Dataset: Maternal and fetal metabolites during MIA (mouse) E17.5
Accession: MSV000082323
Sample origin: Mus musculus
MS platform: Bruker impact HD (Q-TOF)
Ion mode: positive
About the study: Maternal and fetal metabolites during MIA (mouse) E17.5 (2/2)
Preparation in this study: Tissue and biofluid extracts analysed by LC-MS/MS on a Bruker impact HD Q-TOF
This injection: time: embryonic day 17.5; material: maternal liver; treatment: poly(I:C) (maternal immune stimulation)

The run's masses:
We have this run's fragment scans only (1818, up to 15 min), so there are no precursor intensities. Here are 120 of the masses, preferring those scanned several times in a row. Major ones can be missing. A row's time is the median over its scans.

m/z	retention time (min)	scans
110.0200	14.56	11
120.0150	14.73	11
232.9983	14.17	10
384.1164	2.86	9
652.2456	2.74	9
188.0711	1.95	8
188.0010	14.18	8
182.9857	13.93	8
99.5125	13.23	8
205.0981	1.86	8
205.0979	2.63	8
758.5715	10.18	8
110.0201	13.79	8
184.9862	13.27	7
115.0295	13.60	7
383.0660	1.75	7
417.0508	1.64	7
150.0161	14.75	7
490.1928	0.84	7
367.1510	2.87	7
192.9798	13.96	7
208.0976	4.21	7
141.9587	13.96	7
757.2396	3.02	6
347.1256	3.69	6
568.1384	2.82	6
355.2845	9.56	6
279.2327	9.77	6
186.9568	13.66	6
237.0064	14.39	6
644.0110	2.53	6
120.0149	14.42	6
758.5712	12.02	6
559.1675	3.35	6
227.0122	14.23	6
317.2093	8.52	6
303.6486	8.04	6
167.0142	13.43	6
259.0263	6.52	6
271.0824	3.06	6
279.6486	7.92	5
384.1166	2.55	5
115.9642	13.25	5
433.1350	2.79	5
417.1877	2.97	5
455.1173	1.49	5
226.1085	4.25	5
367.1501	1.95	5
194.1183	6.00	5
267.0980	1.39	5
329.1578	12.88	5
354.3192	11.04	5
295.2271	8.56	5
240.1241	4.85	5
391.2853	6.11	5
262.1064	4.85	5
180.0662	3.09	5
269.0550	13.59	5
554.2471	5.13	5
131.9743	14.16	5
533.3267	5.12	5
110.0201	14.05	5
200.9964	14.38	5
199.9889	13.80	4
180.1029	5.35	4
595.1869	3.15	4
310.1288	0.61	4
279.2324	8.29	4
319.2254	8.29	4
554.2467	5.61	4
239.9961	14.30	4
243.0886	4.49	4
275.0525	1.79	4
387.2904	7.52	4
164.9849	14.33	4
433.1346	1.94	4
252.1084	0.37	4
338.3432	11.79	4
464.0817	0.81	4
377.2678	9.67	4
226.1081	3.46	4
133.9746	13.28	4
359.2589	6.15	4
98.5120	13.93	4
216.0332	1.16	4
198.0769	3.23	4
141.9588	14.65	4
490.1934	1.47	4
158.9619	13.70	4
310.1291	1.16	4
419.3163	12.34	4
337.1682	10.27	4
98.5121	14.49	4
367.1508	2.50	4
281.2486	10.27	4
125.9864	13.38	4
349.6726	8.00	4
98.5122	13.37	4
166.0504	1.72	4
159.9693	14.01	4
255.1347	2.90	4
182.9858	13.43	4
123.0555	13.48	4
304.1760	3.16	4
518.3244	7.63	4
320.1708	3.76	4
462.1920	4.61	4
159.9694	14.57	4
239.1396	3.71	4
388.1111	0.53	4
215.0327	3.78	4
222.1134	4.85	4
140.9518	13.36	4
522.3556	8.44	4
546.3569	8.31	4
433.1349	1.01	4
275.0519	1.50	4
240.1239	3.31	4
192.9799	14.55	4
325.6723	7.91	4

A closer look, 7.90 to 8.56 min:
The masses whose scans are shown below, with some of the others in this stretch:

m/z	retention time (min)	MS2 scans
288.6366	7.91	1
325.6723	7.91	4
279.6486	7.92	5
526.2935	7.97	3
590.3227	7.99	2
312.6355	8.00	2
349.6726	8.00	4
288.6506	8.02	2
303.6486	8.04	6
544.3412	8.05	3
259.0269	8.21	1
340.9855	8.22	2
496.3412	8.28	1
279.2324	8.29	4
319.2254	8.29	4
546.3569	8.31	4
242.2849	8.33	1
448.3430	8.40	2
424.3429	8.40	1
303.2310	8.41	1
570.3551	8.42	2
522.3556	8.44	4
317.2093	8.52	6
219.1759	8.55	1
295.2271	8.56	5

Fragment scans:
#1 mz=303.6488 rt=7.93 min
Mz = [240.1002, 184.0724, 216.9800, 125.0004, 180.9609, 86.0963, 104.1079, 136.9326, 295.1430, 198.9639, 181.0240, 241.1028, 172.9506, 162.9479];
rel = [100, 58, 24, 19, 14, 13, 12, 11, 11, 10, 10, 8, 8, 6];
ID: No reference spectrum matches. No confident formula. By mass alone: 86.0963 C5H12N+.

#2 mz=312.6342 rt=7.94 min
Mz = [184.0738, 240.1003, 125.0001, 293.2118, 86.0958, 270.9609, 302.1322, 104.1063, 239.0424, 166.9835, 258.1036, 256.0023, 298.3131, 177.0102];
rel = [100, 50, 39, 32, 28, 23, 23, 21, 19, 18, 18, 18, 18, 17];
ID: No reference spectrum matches. No confident formula. By mass alone: 104.1063 C5H14NO+, 86.0958 C5H12N+. Often a marker: 104.1063 (choline); isomers are possible.

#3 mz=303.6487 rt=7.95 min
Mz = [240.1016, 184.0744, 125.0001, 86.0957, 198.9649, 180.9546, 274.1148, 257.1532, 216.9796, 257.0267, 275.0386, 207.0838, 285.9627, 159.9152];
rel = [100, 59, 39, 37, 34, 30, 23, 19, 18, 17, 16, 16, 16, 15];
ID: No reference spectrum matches. No confident formula. By mass alone: 86.0957 C5H12N+.

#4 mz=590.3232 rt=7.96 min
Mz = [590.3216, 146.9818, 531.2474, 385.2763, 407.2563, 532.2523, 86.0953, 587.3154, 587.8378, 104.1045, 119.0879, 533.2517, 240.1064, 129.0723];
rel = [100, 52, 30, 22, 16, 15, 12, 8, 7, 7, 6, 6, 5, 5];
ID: A weak lead: LPC 22:6, C30H50NO7P, [M+Na]+.
Annotated peaks:
  86.0953 = C5H12N+
  146.9818 = C2H5NaO4P+
  385.2763 = C25H37O3+
  531.2474 = C27H41NaO7P+ (loss of C3H9N)
  590.3216 = C30H50NNaO7P+ (precursor)

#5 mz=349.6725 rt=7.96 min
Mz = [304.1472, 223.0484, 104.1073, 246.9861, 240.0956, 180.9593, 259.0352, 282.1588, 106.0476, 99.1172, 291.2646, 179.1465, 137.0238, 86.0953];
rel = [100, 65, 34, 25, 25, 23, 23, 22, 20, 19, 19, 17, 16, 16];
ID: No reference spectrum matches. No confident formula. By mass alone: 104.1073 C5H14NO+, 99.1172 C7H15+, 86.0953 C5H12N+. Often a marker: 104.1073 (choline); isomers are possible.

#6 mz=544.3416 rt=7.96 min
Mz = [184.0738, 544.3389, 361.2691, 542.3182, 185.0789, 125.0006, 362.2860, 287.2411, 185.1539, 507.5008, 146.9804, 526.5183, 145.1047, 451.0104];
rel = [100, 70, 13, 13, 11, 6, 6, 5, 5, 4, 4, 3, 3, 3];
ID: A weak lead: LPC 20:4, C28H50NO7P, [M+H]+.
Annotated peaks:
  125.0006 = C2H6O4P+
  184.0738 = C5H15NO4P+
  185.1539 = C11H21O2+
  362.2860 = C26H36N+
  544.3389 = C28H51NO7P+ (precursor)

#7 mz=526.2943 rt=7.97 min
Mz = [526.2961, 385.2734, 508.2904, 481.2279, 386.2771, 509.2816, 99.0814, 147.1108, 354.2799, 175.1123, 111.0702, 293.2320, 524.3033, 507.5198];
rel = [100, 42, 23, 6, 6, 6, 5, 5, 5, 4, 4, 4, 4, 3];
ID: LPE 22:6, C27H44NO7P, [M+H]+; lysophosphatidylethanolamine by its class-specific fragments. The chain is known only by its carbons and double bonds.
Annotated peaks:
  99.0814 = C6H11O+
  175.1123 = C12H15O+
  385.2734 = C25H37O3+
  526.2961 = C27H45NO7P+ (precursor)

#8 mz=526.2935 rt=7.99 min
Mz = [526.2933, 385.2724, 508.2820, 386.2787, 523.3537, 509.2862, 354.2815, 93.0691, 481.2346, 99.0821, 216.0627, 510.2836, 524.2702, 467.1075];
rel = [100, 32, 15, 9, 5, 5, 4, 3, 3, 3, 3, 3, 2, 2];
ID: LPE 22:6, C27H44NO7P, [M+H]+; lysophosphatidylethanolamine by its class-specific fragments.
Annotated peaks:
  93.0691 = C7H9+
  216.0627 = C5H15NO6P+
  354.2815 = C24H36NO+
  481.2346 = C25H38O7P+ (loss of C2H7N)
  508.2820 = C27H43NO6P+ (loss of H2O)
  526.2933 = C27H45NO7P+ (precursor)

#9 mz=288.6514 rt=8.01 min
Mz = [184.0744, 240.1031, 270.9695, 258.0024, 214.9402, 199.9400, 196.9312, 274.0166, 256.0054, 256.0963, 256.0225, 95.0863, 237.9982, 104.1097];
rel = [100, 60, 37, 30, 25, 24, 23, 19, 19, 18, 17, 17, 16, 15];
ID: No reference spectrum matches. No confident formula.

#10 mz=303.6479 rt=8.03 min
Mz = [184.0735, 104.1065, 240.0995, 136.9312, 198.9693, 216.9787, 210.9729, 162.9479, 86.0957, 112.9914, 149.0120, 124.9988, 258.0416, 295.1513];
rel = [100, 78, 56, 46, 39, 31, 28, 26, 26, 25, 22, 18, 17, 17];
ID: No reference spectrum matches. No confident formula. By mass alone: 86.0957 C5H12N+.

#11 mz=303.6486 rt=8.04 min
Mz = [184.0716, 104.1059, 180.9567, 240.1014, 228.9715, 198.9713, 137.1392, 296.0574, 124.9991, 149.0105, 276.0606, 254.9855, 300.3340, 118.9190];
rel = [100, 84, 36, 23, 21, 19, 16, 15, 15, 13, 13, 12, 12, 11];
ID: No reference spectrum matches. No confident formula.

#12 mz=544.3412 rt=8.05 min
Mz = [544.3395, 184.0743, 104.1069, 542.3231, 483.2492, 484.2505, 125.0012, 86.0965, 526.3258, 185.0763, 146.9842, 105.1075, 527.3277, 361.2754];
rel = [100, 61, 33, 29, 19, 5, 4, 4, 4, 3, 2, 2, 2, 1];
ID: Lipid LPC 20:4 (C28H50NO7P, [M+H]+); chains and positions are not fixed.
Annotated peaks:
  86.0965 = C5H12N+
  104.1069 = C5H14NO+
  125.0012 = C2H6O4P+
  184.0743 = C5H15NO4P+
  526.3258 = C28H49NO6P+ (loss of H2O)
  544.3395 = C28H51NO7P+ (precursor)

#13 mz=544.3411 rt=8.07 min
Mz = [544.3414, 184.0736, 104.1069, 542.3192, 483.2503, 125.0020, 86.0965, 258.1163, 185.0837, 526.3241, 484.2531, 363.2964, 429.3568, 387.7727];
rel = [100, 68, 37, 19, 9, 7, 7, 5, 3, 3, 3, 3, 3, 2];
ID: LPC 20:4, C28H50NO7P, [M+H]+; lysophosphatidylcholine by its class-specific fragments.
Annotated peaks:
  86.0965 = C5H12N+
  104.1069 = C5H14NO+
  184.0736 = C5H15NO4P+
  544.3414 = C28H51NO7P+ (precursor)

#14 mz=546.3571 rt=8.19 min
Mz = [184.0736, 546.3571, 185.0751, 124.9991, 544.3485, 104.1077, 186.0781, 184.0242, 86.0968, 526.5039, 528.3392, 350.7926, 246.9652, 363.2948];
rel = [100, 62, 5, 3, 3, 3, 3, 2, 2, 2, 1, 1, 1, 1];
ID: [M+H]+ of LPC 20:3, C28H52NO7P (rule-based lipid annotation).
Annotated peaks:
  184.0736 = C5H15NO4P+
  546.3571 = C28H53NO7P+ (precursor)

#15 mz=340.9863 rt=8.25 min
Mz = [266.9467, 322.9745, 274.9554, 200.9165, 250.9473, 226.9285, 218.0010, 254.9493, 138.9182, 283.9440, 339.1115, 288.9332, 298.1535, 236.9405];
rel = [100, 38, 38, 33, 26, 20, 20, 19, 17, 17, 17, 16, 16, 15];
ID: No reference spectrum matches. No confident formula. Mass differences fit H2O to 322.9745.

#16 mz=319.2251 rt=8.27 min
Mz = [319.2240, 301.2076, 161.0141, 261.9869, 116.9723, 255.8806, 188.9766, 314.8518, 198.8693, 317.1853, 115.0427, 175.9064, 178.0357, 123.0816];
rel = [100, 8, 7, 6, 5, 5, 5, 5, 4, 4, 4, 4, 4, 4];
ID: The ion is C18H32NaO3+. This ion alone may not settle the call.

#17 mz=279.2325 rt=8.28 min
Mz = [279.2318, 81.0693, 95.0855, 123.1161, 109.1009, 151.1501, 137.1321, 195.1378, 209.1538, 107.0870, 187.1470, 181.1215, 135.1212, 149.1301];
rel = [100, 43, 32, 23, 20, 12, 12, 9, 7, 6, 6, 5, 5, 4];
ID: The ion is C18H31O2+. Class: Fatty Acyls.
Annotated peaks:
  81.0693 = C6H9+
  95.0855 = C7H11+
  107.0870 = C8H11+
  109.1009 = C8H13+
  123.1161 = C9H15+
  137.1321 = C10H17+
  181.1215 = C11H17O2+ (loss of C7H14)
  195.1378 = C12H19O2+ (loss of C6H12)
  209.1538 = C13H21O2+ (loss of C5H10)
  279.2318 = C18H31O2+ (precursor)

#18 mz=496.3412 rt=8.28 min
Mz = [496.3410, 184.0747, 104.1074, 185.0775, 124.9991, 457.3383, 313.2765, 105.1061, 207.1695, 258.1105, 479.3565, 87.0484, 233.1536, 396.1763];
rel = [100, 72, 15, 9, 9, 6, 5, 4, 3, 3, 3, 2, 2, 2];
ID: lysophosphatidylcholine; LPC 16:0; C24H50NO7P; [M+H]+.
Annotated peaks:
  104.1074 = C5H14NO+
  124.9991 = C2H6O4P+
  496.3410 = C24H51NO7P+ (precursor)

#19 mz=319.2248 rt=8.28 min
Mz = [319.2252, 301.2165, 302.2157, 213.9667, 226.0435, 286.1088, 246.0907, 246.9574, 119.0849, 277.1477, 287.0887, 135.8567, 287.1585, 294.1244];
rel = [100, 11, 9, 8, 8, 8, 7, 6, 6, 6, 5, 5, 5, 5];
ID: The ion is C18H32NaO3+. This ion alone may not settle the call.

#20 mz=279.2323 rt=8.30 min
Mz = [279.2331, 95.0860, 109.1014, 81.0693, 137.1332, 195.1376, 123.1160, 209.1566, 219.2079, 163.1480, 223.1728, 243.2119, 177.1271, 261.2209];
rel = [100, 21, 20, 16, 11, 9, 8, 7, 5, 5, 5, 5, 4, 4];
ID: The ion is C18H31O2+. Class: Fatty Acyls.
Annotated peaks:
  81.0693 = C6H9+
  95.0860 = C7H11+
  109.1014 = C8H13+
  123.1160 = C9H15+
  137.1332 = C10H17+
  163.1480 = C12H19+
  177.1271 = C12H17O+
  195.1376 = C12H19O2+ (loss of C6H12)
  243.2119 = C18H27+ (loss of 2 H2O)
  261.2209 = C18H29O+ (loss of H2O)
  279.2331 = C18H31O2+ (precursor)

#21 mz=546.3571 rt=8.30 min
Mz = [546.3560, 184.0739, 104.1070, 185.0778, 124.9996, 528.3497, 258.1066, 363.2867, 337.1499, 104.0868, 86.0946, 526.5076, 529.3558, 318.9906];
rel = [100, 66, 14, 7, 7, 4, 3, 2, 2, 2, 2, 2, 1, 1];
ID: Level 3: LPC 20:3 | C28H52NO7P | [M+H]+.
Annotated peaks:
  104.1070 = C5H14NO+
  124.9996 = C2H6O4P+
  184.0739 = C5H15NO4P+
  528.3497 = C28H51NO6P+ (loss of H2O)
  546.3560 = C28H53NO7P+ (precursor)

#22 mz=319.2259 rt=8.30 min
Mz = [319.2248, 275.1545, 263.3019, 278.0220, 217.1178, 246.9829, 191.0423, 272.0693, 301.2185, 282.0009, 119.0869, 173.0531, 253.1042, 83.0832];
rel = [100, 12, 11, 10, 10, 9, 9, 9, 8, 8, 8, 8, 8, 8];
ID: Ion formula probably C18H32NaO3+. This ion alone may not settle the call.

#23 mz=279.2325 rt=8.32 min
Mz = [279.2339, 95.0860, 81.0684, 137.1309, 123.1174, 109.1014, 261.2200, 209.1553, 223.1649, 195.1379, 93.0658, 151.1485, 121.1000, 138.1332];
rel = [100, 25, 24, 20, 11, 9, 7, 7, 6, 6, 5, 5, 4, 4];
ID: The ion is C18H31O2+.

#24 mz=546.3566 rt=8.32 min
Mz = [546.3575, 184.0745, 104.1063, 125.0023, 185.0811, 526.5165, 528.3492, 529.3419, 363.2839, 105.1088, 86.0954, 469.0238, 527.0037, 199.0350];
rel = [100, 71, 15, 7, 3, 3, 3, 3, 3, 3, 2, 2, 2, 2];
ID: [M+H]+ of LPC 20:3, C28H52NO7P (rule-based lipid annotation).
Annotated peaks:
  104.1063 = C5H14NO+
  185.0811 = C9H13O4+
  528.3492 = C28H51NO6P+ (loss of H2O)
  546.3575 = C28H53NO7P+ (precursor)

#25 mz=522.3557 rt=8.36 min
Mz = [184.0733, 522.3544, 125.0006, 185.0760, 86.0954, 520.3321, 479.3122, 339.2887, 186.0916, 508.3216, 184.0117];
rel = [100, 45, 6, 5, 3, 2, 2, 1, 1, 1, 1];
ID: The ion is C26H53NO7P+. Class: Glycerophospholipids.
Annotated peaks:
  125.0006 = C2H6O4P+
  184.0733 = C5H15NO4P+
  522.3544 = C26H53NO7P+ (precursor)

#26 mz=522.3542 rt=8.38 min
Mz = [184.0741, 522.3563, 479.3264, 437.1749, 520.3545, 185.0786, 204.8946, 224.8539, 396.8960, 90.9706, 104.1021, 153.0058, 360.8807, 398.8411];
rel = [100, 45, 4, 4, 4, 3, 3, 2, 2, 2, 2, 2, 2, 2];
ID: The ion is C26H53NO7P+.
Annotated peaks:
  184.0741 = C5H15NO4P+

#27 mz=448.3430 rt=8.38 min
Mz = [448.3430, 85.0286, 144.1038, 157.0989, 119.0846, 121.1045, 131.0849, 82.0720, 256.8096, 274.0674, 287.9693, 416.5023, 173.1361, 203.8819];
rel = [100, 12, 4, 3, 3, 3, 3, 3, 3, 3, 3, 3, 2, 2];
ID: Ion formula probably C27H46NO4+.

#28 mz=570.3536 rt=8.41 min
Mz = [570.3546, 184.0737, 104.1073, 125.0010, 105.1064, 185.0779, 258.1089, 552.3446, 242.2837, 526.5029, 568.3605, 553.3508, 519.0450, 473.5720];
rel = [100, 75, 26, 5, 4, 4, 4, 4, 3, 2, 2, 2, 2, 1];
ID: Lipid: LPC 22:5 (C30H52NO7P, [M+H]+).
Annotated peaks:
  104.1073 = C5H14NO+
  125.0010 = C2H6O4P+
  184.0737 = C5H15NO4P+
  242.2837 = C16H36N+
  258.1089 = C8H21NO6P+
  552.3446 = C30H51NO6P+ (loss of H2O)
  570.3546 = C30H53NO7P+ (precursor)

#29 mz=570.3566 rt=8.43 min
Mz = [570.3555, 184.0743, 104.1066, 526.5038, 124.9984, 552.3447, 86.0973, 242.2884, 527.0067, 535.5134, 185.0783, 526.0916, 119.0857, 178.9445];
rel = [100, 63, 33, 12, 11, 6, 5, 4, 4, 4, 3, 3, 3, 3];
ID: Fragments are those of a lysophosphatidylcholine. Mass fits LPC 22:5, C30H52NO7P, as [M+H]+.
Annotated peaks:
  86.0973 = C5H12N+
  104.1066 = C5H14NO+
  119.0857 = C9H11+
  184.0743 = C5H15NO4P+
  552.3447 = C30H51NO6P+ (loss of H2O)
  570.3555 = C30H53NO7P+ (precursor)

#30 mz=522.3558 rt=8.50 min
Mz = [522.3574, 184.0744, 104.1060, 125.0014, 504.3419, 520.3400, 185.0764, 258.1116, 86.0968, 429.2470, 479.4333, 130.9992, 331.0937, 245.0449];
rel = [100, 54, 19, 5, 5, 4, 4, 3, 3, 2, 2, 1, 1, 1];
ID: Fragments are those of a lysophosphatidylcholine. Mass fits LPC 18:1, C26H52NO7P, as [M+H]+.
Annotated peaks:
  86.0968 = C5H12N+
  104.1060 = C5H14NO+
  184.0744 = C5H15NO4P+
  504.3419 = C26H51NO6P+ (loss of H2O)
  522.3574 = C26H53NO7P+ (precursor)

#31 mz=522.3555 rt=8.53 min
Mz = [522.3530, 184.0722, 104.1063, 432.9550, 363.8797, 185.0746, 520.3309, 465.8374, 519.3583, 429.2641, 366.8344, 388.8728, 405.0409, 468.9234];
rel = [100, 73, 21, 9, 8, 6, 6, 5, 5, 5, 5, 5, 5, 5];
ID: Level 3: LPC 18:1 | C26H52NO7P | [M+H]+.
Annotated peaks:
  104.1063 = C5H14NO+
  184.0722 = C5H15NO4P+
  522.3530 = C26H53NO7P+ (precursor)

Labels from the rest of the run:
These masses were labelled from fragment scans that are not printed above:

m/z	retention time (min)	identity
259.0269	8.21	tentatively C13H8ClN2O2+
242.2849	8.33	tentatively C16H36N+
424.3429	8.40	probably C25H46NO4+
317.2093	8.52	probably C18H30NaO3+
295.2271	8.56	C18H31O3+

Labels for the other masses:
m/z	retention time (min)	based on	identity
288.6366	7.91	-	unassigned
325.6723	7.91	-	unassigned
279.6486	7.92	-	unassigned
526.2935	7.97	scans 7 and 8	LPE 22:6, C27H44NO7P [M+H]+
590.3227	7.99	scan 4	tentatively LPC 22:6, C30H50NO7P [M+Na]+
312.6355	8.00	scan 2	unassigned
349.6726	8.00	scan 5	unassigned
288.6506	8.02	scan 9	unassigned
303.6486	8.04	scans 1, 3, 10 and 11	unassigned
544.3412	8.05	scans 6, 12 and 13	LPC 20:4, C28H50NO7P [M+H]+
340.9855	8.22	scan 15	unassigned
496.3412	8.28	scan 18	LPC 16:0, C24H50NO7P [M+H]+
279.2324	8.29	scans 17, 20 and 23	C18H31O2+
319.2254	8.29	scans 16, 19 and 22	probably C18H32NaO3+
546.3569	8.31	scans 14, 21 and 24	LPC 20:3, C28H52NO7P [M+H]+
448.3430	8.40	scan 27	tentatively C27H46NO4+
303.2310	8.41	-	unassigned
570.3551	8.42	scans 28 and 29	LPC 22:5, C30H52NO7P [M+H]+
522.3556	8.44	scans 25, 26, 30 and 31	LPC 18:1, C26H52NO7P [M+H]+
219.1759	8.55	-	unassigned